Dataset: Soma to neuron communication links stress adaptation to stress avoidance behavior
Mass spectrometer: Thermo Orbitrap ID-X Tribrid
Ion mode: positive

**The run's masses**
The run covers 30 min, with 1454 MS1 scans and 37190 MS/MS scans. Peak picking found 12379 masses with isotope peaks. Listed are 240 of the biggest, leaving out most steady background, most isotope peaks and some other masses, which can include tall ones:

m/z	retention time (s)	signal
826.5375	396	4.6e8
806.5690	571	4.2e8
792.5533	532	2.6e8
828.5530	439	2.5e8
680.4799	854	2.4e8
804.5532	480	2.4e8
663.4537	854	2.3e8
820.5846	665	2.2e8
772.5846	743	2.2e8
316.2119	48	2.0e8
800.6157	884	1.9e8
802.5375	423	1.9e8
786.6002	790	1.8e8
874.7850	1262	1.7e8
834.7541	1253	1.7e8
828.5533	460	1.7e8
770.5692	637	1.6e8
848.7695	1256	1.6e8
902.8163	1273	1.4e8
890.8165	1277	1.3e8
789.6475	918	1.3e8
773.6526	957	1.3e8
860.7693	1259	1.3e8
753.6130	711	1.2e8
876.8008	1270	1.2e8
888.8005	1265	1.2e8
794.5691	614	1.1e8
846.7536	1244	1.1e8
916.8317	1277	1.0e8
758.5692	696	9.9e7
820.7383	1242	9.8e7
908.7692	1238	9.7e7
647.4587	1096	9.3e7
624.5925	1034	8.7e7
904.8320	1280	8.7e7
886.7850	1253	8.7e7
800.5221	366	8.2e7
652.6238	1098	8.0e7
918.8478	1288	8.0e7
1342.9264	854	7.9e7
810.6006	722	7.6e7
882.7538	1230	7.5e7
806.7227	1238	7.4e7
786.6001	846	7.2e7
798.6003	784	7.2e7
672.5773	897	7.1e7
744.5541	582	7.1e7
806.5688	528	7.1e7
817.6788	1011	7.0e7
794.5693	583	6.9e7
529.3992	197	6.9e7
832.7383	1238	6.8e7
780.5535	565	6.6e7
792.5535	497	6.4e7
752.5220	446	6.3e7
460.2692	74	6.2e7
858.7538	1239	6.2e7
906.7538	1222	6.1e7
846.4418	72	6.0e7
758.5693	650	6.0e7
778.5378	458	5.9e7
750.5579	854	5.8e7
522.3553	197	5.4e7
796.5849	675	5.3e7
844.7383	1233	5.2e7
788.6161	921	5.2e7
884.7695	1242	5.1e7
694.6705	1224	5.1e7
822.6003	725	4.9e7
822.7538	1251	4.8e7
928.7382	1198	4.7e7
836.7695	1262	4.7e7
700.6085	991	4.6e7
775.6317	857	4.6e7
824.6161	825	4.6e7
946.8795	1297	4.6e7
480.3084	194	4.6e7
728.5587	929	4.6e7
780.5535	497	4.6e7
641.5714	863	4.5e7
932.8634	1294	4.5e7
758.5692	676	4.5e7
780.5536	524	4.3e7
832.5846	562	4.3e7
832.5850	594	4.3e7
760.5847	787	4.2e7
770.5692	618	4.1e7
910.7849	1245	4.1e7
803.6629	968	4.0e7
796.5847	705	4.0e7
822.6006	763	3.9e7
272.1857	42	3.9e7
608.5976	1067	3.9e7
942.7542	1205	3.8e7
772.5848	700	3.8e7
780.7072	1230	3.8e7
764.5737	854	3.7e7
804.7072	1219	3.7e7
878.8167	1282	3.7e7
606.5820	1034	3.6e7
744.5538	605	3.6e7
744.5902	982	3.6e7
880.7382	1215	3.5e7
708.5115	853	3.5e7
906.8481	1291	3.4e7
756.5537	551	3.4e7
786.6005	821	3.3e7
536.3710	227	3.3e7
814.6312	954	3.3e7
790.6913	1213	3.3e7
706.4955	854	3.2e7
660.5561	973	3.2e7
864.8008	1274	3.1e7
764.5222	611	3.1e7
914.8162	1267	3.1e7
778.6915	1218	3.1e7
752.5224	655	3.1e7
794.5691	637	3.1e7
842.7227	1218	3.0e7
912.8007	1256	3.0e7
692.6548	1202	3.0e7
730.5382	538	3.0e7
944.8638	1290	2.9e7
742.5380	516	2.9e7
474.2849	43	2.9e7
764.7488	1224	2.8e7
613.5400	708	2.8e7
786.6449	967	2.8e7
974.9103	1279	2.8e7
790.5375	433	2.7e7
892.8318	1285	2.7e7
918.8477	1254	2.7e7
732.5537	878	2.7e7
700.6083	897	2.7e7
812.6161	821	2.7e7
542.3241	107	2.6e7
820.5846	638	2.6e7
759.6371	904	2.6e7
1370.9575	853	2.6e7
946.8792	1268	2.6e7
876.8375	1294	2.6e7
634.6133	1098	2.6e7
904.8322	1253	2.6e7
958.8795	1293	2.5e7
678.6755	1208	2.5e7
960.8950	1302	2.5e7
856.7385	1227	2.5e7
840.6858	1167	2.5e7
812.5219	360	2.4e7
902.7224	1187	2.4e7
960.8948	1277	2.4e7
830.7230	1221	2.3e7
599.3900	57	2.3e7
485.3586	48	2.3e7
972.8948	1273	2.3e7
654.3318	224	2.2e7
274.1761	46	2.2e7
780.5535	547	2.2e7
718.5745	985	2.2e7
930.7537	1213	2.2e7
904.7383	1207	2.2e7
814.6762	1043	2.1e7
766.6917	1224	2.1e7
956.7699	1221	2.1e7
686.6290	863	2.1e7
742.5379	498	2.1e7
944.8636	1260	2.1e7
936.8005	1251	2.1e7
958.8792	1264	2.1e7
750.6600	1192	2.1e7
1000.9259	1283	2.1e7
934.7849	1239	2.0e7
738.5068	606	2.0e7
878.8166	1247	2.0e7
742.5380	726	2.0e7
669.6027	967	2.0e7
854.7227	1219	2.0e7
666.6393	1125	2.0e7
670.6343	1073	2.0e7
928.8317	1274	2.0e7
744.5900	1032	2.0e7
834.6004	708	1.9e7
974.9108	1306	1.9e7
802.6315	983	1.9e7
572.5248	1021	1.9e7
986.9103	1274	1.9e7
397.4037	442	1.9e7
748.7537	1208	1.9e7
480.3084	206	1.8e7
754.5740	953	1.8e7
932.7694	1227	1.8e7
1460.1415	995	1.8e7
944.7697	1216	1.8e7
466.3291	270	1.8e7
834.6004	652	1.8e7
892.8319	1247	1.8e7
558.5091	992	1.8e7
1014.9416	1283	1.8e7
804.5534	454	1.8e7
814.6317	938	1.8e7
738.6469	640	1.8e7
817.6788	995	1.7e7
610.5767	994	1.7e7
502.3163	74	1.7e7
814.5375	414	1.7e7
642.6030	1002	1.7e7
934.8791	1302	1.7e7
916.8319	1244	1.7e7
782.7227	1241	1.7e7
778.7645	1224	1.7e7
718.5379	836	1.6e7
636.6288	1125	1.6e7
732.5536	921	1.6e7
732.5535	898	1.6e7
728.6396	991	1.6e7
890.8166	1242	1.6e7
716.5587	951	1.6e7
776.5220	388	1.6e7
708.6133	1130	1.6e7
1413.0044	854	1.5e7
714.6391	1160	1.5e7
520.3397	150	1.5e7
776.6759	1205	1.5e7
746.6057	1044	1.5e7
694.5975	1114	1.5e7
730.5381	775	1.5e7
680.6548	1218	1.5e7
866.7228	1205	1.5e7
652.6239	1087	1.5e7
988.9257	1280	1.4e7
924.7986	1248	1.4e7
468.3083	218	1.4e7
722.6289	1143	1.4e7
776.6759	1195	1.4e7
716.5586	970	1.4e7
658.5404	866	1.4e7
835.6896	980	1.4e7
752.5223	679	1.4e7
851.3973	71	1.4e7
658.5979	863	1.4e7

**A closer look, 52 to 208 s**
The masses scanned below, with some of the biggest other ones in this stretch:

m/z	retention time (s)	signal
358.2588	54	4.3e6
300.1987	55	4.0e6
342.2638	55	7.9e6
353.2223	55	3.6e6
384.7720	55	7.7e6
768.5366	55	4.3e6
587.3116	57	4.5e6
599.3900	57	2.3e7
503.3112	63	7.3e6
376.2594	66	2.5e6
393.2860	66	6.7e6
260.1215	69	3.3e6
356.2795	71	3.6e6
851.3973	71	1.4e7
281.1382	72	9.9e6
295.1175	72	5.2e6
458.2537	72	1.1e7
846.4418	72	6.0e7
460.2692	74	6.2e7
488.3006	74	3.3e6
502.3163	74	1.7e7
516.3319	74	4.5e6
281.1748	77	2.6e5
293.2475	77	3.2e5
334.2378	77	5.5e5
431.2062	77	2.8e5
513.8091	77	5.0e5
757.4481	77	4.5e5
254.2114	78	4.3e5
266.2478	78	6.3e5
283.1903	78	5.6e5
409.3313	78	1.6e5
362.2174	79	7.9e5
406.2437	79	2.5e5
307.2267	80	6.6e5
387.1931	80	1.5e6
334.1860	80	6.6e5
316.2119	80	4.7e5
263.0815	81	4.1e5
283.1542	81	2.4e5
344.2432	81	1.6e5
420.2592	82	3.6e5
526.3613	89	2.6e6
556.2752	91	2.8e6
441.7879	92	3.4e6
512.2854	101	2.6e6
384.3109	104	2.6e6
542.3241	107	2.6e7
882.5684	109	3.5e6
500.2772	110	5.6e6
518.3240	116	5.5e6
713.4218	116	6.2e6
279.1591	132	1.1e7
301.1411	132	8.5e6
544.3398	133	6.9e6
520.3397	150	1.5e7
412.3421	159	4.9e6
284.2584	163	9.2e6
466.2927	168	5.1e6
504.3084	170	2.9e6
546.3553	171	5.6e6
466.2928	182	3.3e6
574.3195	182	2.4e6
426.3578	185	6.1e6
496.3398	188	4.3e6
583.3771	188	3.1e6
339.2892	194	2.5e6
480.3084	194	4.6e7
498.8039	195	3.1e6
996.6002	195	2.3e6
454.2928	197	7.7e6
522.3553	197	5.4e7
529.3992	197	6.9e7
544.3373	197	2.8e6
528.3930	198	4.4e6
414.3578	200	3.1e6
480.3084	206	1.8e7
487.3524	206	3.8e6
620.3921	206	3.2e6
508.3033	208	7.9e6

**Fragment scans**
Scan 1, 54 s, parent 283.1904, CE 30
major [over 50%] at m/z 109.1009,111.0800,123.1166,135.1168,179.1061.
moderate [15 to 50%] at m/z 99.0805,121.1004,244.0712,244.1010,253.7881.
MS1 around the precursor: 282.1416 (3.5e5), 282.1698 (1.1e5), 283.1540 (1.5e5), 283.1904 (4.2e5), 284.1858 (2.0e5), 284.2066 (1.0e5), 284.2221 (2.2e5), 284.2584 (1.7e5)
Ion formula C16H27O4+; adduct and structure open. A better scan would help confirm this.
Annotated peaks: 179.1061: C11H15O2+ (loss of C5H12O2) | 135.1168: C10H15+ (loss of C6H12O4) | 123.1166: C9H15+ (loss of C7H12O4) | 121.1004: C9H13+ (loss of C7H14O4) | 111.0800: C7H11O+ (loss of C9H16O3) | 109.1009: C8H13+ (loss of C8H14O4) | 99.0805: C6H11O+ (loss of C10H16O3)

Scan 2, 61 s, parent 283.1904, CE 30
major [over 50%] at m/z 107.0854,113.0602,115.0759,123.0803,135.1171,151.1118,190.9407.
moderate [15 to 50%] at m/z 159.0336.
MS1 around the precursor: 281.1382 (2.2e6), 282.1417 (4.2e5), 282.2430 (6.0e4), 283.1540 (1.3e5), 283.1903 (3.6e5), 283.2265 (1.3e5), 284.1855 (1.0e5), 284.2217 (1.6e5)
Tentative composition C16H27O4+. The spectrum may be mixed.
Possible structures for C16H26O4 [M+H]+ (probability): (3-hydroxy-1-adamantyl) 2-(hydroxymethyl)-2-methylbutanoate, CCC(C)(CO)C(=O)OC12CC3CC(CC(O)(C3)C1)C2: 11% | not listed: 89%
Annotated peaks: 151.1118: C10H15O+ (loss of C6H12O3) | 135.1171: C10H15+ (loss of C6H12O4) | 123.0803: C8H11O+ (loss of C8H16O3) | 115.0759: C6H11O2+ (loss of C10H16O2) | 113.0602: C6H9O2+ (loss of C10H18O2) | 107.0854: C8H11+ (loss of C8H16O4)

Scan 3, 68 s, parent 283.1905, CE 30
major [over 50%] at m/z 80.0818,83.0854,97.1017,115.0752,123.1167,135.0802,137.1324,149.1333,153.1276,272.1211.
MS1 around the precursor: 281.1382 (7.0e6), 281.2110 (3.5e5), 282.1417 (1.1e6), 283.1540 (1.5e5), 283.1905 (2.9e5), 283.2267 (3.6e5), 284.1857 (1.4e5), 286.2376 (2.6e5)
Ion formula C16H27O4+; adduct and structure open. A better scan would help confirm this. The spectrum may be mixed.
Annotated peaks: 153.1276: C10H17O+ (loss of C6H10O3) | 137.1324: C10H17+ (loss of C6H10O4) | 135.0802: C9H11O+ (loss of C7H16O3) | 123.1167: C9H15+ (loss of C7H12O4) | 115.0752: C6H11O2+ (loss of C10H16O2) | 97.1017: C7H13+ (loss of C9H14O4) | 83.0854: C6H11+

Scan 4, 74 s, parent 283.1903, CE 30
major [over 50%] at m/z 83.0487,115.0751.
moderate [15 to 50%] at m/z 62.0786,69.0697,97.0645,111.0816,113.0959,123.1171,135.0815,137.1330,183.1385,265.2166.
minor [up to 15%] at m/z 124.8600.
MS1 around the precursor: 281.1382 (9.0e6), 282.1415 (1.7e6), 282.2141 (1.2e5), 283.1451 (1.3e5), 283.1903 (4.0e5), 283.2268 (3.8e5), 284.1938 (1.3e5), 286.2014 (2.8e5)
Ion formula C16H27O4+; adduct and structure open.
Annotated peaks: 183.1385: C11H19O2+ (loss of C5H8O2) | 137.1330: C10H17+ (loss of C6H10O4) | 123.1171: C9H15+ (loss of C7H12O4) | 115.0751: C6H11O2+ (loss of C10H16O2) | 113.0959: C7H13O+ (loss of C9H14O3) | 97.0645: C6H9O+ (loss of C10H18O3) | 83.0487: C5H7O+ | 69.0697: C5H9+

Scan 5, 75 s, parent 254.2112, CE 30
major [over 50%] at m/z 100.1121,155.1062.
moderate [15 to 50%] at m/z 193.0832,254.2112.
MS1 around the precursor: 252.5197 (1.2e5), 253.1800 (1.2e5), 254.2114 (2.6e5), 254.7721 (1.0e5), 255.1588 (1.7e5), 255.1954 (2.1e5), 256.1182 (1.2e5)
Ion formula C15H28NO2+; adduct and structure open.
Annotated peaks: 254.2112: C15H28NO2+ (precursor) | 155.1062: C9H15O2+ (loss of C6H13N) | 100.1121: C6H14N+ (loss of C9H14O2)

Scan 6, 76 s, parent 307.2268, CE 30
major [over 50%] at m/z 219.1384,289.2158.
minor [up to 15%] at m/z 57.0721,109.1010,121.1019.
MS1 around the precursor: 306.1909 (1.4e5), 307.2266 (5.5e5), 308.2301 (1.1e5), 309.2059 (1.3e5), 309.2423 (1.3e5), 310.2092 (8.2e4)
Ion C19H31O3+, likely [M+H]+ of C19H30O3; structure open.
Annotated peaks: 289.2158: C19H29O2+ (loss of H2O) | 219.1384: C14H19O2+ (loss of C5H12O) | 121.1019: C9H13+ (loss of C10H18O3) | 109.1010: C8H13+ (loss of C11H18O3)

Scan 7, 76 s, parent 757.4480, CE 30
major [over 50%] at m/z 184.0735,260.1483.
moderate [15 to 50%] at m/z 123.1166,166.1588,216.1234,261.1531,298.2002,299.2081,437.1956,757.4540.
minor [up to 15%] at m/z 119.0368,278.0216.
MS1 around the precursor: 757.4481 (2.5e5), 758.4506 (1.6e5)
By mass alone: 166.1588 C11H20N+, 123.1166 C9H15+. No formula scored well. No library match.

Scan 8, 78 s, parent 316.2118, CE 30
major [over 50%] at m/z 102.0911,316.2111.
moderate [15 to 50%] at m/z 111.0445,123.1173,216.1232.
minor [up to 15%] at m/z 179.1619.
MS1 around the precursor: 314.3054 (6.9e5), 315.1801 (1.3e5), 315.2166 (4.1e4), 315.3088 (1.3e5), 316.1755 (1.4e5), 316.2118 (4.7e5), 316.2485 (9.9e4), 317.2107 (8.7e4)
Tentatively COC(=O)CCC(=O)OCCN1C(C)(C)CC(O)CC1(C)C (C16H29NO5, [M+H]+).
Possible structures for C16H29NO5 [M+H]+ (probability): COC(=O)CCC(=O)OCCN1C(C)(C)CC(O)CC1(C)C: 52% | C=C(CC(=O)OC)OOCCN1C(C)(C)CC(O)CC1(C)C: 5% | not listed: 43%
Annotated peaks: 316.2111: C16H30NO5+ (precursor) | 216.1232: C10H18NO4+ (loss of C6H12O) | 123.1173: C9H15+ (loss of C7H15NO5) | 111.0445: C6H7O2+ | 102.0911: C5H12NO+

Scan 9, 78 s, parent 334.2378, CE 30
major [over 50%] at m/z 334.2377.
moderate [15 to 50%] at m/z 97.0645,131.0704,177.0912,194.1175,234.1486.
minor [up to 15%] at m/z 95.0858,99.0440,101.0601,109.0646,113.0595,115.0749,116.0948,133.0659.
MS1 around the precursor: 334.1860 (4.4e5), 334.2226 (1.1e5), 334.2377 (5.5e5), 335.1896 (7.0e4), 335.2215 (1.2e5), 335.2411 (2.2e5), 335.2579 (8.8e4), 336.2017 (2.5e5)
Ion C20H32NO3+, likely [M+H]+ of C20H31NO3; structure open. The spectrum may be mixed.
Annotated peaks: 334.2377: C20H32NO3+ (precursor) | 234.1486: C14H20NO2+ (loss of C6H12O) | 194.1175: C11H16NO2+ (loss of C9H16O) | 177.0912: C11H13O2+ (loss of C9H19NO) | 131.0704: C6H11O3+ | 115.0749: C6H11O2+ | 113.0595: C6H9O2+ | 109.0646: C7H9O+ | 101.0601: C5H9O2+ | 99.0440: C5H7O2+ | 97.0645: C6H9O+ | 95.0858: C7H11+

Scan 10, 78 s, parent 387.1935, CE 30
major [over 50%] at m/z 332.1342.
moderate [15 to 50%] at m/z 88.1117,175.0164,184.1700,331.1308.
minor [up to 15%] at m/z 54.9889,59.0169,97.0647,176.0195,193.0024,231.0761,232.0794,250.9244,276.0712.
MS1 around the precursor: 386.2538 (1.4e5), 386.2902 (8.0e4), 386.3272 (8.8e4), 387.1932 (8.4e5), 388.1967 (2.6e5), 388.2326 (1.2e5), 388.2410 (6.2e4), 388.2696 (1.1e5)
Precursor loses C4H8 to 331.1308. By mass alone: 97.0647 C6H9O+, 88.1117 C5H14N+. No formula scored well. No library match.

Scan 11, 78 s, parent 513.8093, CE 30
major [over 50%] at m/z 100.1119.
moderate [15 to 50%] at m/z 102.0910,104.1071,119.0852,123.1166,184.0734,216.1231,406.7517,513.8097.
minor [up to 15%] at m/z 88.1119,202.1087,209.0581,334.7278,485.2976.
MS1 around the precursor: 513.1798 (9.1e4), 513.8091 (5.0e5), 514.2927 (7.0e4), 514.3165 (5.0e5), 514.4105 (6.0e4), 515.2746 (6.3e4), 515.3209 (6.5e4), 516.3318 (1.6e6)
By mass alone: 123.1166 C9H15+, 119.0852 C9H11+, 104.1071 C5H14NO+, 102.0910 C5H12NO+, 100.1119 C6H14N+, 88.1119 C5H14N+. Commonly read as 104.1071 (choline), though other structures fit. No formula scored well. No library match. The spectrum may be mixed.

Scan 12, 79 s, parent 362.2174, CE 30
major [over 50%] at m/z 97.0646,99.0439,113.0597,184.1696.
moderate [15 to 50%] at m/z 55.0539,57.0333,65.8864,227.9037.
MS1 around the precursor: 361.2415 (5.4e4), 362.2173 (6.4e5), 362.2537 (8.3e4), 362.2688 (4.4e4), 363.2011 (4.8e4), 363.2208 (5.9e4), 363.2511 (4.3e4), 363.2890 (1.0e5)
Ion formula C17H32NO7+; adduct and structure open. A better scan would help confirm this.
Annotated peaks: 184.1696: C11H22NO+ (loss of C6H10O6) | 113.0597: C6H9O2+ | 99.0439: C5H7O2+ | 97.0646: C6H9O+ | 57.0333: C3H5O+ | 55.0539: C4H7+

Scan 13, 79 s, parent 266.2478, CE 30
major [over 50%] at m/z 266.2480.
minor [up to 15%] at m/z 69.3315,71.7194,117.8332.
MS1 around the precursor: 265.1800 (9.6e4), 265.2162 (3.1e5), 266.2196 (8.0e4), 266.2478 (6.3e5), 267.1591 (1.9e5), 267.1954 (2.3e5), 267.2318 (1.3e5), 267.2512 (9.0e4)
Tentative composition C17H32NO+. A better scan would help confirm this.

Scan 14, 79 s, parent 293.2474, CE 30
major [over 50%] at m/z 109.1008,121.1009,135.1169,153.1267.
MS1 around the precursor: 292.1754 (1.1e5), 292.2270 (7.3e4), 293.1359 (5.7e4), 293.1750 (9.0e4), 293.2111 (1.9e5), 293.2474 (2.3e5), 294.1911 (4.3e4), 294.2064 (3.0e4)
Ion formula C19H33O2+; adduct and structure open.
Possible structures for C19H32O2 [M+H]+ (probability): CC(=O)OCCCC(C)C1CCC(C)C2CCC(C)=CC21: 16% | Androstane-3,17-diol, CC12CCC3C(CCC4CC(O)CCC43C)C1CCC2O: 5% | not listed: 79%
Annotated peaks: 153.1267: C10H17O+ (loss of C9H16O) | 135.1169: C10H15+ (loss of C9H18O2) | 121.1009: C9H13+ (loss of C10H20O2) | 109.1008: C8H13+ (loss of C11H20O2)

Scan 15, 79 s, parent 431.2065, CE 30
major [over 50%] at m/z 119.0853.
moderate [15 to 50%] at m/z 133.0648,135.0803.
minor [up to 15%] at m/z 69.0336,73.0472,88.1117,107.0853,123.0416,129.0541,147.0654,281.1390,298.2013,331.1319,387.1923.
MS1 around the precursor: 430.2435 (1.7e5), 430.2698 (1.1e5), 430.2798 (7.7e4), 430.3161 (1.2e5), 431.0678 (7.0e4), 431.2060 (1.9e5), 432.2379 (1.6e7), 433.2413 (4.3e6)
Tentative composition C24H31O7+.
Annotated peaks: 331.1319: C22H19O3+ | 147.0654: C6H11O4+ | 135.0803: C9H11O+ | 133.0648: C9H9O+ | 129.0541: C6H9O3+ | 119.0853: C9H11+ | 107.0853: C8H11+ | 69.0336: C4H5O+

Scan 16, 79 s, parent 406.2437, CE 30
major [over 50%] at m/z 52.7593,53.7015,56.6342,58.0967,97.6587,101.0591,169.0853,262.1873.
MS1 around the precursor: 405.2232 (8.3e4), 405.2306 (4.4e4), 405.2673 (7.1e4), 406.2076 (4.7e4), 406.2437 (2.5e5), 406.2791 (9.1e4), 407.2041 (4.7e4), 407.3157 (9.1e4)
Tentative composition C19H36NO8+. A better scan would help confirm this. Some main peaks are unassigned, so the spectrum may be mixed.

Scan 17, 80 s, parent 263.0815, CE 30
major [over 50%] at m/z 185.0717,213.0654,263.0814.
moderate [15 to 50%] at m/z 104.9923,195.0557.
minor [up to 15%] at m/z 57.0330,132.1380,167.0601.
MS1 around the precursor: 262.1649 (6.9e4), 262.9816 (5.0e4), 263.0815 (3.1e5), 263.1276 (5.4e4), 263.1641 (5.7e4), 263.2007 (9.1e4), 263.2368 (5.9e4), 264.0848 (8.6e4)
Ion C16H11N2O2+, likely [M+H]+ of C16H10N2O2; structure open.
Possible structures for C16H10N2O2 [M+H]+ (probability): furan-2-yl(9H-pyrido[3,4-b]indol-1-yl)methanone, O=C(c1ccco1)c1nccc2c1[nH]c1ccccc12: 49% | furan-2-yl(pyrrolo[1,2-a]quinoxalin-4-yl)methanone, O=C(c1ccco1)c1nc2ccccc2n2cccc12: 4% | not listed: 47%
Annotated peaks: 263.0814: C16H11N2O2+ (precursor) | 213.0654: C12H9N2O2+ (loss of C4H2) | 195.0557: C12H7N2O+ (loss of C4H4O) | 167.0601: C11H7N2+ (loss of C5H4O2)

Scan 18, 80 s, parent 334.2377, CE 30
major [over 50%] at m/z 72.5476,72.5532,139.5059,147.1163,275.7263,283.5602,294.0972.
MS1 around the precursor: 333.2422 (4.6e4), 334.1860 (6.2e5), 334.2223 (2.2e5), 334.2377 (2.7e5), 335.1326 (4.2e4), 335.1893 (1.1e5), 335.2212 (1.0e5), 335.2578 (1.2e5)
Ion formula C20H32NO3+; adduct and structure open. A better scan would help confirm this. Some main peaks are unassigned, so the spectrum may be mixed. The spectrum may be mixed.

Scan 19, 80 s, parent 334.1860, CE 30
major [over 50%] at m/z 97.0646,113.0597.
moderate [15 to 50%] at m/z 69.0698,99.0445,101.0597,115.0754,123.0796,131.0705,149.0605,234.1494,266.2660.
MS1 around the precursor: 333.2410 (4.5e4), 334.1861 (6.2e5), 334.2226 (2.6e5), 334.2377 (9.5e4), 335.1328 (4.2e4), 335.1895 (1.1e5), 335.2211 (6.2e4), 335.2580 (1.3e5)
Ion formula C15H28NO7+; adduct and structure open.
Annotated peaks: 234.1494: C14H20NO2+ | 131.0705: C6H11O3+ | 123.0796: C8H11O+ | 115.0754: C6H11O2+ | 113.0597: C6H9O2+ | 101.0597: C5H9O2+ | 99.0445: C5H7O2+ | 97.0646: C6H9O+ | 69.0698: C5H9+

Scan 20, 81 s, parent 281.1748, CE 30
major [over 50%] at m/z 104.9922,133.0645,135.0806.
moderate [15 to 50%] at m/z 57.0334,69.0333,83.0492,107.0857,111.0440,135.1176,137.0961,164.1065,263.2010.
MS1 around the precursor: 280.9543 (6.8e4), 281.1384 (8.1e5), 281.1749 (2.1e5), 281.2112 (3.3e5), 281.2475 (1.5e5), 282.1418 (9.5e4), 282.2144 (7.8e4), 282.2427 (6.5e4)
Ion formula C16H25O4+; adduct and structure open.
Annotated peaks: 137.0961: C9H13O+ (loss of C7H12O3) | 135.1176: C10H15+ (loss of C6H10O4) | 135.0806: C9H11O+ (loss of C7H14O3) | 133.0645: C9H9O+ (loss of C7H16O3) | 111.0440: C6H7O2+ (loss of C10H18O2) | 107.0857: C8H11+ (loss of C8H14O4) | 83.0492: C5H7O+ (loss of C11H18O3) | 69.0333: C4H5O+ | 57.0334: C3H5O+

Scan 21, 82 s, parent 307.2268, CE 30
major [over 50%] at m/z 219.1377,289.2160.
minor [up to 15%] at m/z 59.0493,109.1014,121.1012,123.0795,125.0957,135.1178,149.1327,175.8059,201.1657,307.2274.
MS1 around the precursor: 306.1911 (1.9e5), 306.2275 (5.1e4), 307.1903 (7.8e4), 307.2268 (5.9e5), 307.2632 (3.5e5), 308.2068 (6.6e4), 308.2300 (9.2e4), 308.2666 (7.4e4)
Ion C19H31O3+, likely [M+H]+ of C19H30O3; structure open.
Annotated peaks: 307.2274: C19H31O3+ (precursor) | 289.2160: C19H29O2+ (loss of H2O) | 219.1377: C14H19O2+ (loss of C5H12O) | 149.1327: C11H17+ (loss of C8H14O3) | 125.0957: C8H13O+ (loss of C11H18O2) | 123.0795: C8H11O+ (loss of C11H20O2) | 121.1012: C9H13+ (loss of C10H18O3) | 109.1014: C8H13+ (loss of C11H18O3) | 59.0493: C3H7O+

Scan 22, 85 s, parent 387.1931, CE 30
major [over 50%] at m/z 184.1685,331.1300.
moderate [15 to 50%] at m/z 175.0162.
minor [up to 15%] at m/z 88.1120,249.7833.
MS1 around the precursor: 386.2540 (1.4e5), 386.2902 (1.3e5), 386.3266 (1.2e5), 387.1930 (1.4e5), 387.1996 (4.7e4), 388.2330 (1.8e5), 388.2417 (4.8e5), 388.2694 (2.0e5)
Precursor loses C4H8 to 331.1300. By mass alone: 88.1120 C5H14N+. No formula scored well. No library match. The spectrum may be mixed.

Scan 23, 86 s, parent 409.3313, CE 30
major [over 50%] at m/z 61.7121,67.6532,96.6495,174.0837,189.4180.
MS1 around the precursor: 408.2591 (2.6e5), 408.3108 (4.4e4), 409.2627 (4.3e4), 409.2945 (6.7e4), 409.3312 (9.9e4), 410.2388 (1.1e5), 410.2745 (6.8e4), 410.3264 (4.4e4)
Tentative composition C25H45O4+. A better scan would help confirm this. Some main peaks are unassigned, so the spectrum may be mixed. The spectrum may be mixed.

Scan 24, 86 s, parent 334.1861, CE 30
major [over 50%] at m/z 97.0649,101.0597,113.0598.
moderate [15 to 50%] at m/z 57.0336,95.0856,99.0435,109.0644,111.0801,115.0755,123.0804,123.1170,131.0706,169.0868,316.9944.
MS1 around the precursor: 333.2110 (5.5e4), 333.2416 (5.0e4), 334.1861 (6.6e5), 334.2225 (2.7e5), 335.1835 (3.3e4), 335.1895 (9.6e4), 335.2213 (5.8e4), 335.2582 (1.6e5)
Ion formula C15H28NO7+; adduct and structure open.
Annotated peaks: 131.0706: C6H11O3+ | 123.1170: C9H15+ | 123.0804: C8H11O+ | 115.0755: C6H11O2+ | 113.0598: C6H9O2+ | 111.0801: C7H11O+ | 109.0644: C7H9O+ | 101.0597: C5H9O2+ | 99.0435: C5H7O2+ | 97.0649: C6H9O+ | 95.0856: C7H11+ | 57.0336: C3H5O+

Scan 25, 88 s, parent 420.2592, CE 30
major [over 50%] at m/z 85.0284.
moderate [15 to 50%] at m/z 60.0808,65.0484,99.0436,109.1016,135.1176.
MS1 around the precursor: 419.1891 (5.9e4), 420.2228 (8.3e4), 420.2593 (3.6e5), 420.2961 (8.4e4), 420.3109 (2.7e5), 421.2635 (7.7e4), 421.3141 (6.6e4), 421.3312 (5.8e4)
Tentative composition C20H38NO8+. The spectrum may be mixed.
Annotated peaks: 135.1176: C10H15+ | 109.1016: C8H13+ | 99.0436: C5H7O2+ | 85.0284: C4H5O2+ | 60.0808: C3H10N+

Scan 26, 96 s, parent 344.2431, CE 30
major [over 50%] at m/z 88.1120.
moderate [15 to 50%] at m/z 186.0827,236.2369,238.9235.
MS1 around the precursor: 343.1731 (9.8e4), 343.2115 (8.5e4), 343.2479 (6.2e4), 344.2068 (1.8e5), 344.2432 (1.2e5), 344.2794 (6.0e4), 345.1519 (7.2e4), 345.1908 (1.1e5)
Tentative composition C18H34NO5+. A better scan would help confirm this. The spectrum may be mixed.
Annotated peaks: 236.2369: C16H30N+ (loss of C2H4O5) | 88.1120: C5H14N+

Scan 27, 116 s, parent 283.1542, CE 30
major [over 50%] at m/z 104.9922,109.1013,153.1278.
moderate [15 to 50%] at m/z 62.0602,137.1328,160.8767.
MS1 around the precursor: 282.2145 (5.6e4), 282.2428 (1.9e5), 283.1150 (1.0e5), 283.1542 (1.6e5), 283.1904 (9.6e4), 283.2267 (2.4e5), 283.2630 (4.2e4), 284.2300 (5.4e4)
Tentative composition C15H23O5+. A better scan would help confirm this. The spectrum may be mixed.
Annotated peaks: 153.1278: C10H17O+ (loss of C5H6O4) | 137.1328: C10H17+ (loss of C5H6O5) | 109.1013: C8H13+ (loss of C7H10O5)

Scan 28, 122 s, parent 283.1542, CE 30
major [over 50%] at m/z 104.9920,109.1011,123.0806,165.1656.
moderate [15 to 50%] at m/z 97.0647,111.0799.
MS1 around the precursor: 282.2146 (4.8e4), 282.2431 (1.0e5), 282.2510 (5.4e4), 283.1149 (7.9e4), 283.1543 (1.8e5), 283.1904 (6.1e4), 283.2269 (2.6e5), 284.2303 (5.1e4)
Ion formula C15H23O5+; adduct and structure open. A better scan would help confirm this. The spectrum may be mixed.
Annotated peaks: 123.0806: C8H11O+ (loss of C7H12O4) | 111.0799: C7H11O+ (loss of C8H12O4) | 109.1011: C8H13+ (loss of C7H10O5) | 97.0647: C6H9O+ (loss of C9H14O4)

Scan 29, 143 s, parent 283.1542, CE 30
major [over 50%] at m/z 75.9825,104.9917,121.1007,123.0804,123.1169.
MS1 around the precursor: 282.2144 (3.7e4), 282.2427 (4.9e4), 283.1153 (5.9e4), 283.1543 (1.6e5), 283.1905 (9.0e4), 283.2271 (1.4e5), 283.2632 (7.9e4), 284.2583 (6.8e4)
Ion formula C15H23O5+; adduct and structure open. A better scan would help confirm this. The spectrum may be mixed.
Annotated peaks: 123.1169: C9H15+ (loss of C6H8O5) | 123.0804: C8H11O+ (loss of C7H12O4) | 121.1007: C9H13+ (loss of C6H10O5)

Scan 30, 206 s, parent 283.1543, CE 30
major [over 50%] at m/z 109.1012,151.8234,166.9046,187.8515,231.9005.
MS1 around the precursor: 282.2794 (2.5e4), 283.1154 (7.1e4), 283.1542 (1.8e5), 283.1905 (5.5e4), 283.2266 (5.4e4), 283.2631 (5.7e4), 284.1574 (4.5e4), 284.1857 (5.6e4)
Tentative composition C15H23O5+. A better scan would help confirm this. Some main peaks are unassigned, so the spectrum may be mixed. The spectrum may be mixed.

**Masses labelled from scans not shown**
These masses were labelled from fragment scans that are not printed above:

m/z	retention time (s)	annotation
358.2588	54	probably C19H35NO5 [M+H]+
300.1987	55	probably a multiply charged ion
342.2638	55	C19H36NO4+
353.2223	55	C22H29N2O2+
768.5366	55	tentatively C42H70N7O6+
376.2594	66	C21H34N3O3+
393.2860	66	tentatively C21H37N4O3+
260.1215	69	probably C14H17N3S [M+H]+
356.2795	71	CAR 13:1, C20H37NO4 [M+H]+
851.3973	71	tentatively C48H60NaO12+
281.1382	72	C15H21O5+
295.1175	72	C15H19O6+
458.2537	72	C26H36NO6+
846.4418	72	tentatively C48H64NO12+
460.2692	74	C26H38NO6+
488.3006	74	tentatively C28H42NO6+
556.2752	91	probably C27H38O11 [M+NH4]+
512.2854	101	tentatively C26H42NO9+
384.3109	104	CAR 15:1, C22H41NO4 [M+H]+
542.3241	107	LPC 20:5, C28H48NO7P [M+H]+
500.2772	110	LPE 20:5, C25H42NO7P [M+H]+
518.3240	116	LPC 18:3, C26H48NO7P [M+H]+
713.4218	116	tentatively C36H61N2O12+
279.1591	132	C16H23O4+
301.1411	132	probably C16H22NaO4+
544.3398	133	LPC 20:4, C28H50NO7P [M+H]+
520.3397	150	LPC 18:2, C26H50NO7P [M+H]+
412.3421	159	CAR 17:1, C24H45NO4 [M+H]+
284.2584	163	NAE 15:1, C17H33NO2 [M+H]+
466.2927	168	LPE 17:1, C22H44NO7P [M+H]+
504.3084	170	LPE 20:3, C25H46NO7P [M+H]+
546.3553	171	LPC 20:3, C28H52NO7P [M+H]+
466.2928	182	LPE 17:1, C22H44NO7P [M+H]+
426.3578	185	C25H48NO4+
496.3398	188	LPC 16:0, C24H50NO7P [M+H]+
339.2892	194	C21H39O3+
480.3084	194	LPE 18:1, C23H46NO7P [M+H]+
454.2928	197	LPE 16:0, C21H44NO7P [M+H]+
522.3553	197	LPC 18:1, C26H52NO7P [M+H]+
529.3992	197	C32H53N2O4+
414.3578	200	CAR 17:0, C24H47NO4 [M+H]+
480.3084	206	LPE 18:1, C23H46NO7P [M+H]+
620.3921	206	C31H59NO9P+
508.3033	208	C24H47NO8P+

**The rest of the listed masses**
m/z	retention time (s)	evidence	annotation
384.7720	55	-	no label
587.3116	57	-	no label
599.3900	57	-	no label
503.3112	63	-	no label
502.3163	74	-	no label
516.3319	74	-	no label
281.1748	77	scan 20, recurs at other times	C16H25O4+ (perhaps background, or a peak's tail)
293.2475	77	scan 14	C19H33O2+
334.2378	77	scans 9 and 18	probably C20H31NO3 [M+H]+ (the spectrum may be mixed)
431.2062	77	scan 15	tentatively C24H31O7+
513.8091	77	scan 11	no label
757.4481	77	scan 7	no label
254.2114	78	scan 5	C15H28NO2+
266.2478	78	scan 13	tentatively C17H32NO+
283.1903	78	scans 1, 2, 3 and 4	probably C16H27O4+
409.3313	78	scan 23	tentatively C25H45O4+ (the spectrum may be mixed)
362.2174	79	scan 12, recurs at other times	probably C17H32NO7+ (perhaps background, or a peak's tail)
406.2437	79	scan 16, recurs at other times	tentatively C19H36NO8+ (the spectrum may be mixed) (perhaps background, or a peak's tail)
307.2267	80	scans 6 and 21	probably C19H30O3 [M+H]+
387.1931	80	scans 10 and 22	no label
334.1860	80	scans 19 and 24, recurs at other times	C15H28NO7+ (perhaps background, or a peak's tail)
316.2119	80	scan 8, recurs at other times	tentatively COC(=O)CCC(=O)OCCN1C(C)(C)CC(O)CC1(C)C, C16H29NO5 [M+H]+, usually a lab contaminant (perhaps background, or a peak's tail)
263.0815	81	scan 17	probably C16H10N2O2 [M+H]+
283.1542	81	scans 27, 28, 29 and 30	tentatively C15H23O5+ (the spectrum may be mixed)
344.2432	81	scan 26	tentatively C18H34NO5+ (the spectrum may be mixed)
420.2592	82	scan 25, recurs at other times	tentatively C20H38NO8+ (the spectrum may be mixed) (perhaps background, or a peak's tail)
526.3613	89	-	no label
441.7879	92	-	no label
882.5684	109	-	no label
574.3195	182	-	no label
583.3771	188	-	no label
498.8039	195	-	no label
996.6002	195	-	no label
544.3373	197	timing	probably [M+Na]+ of the molecule that gives 522.3553 (LPC 18:1)
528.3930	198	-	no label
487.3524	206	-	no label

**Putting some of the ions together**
- At 197 s, 2 masses probably come from one molecule, LPC 18:1 (C26H52NO7P): 522.3553 [M+H]+ and 544.3373 [M+Na]+.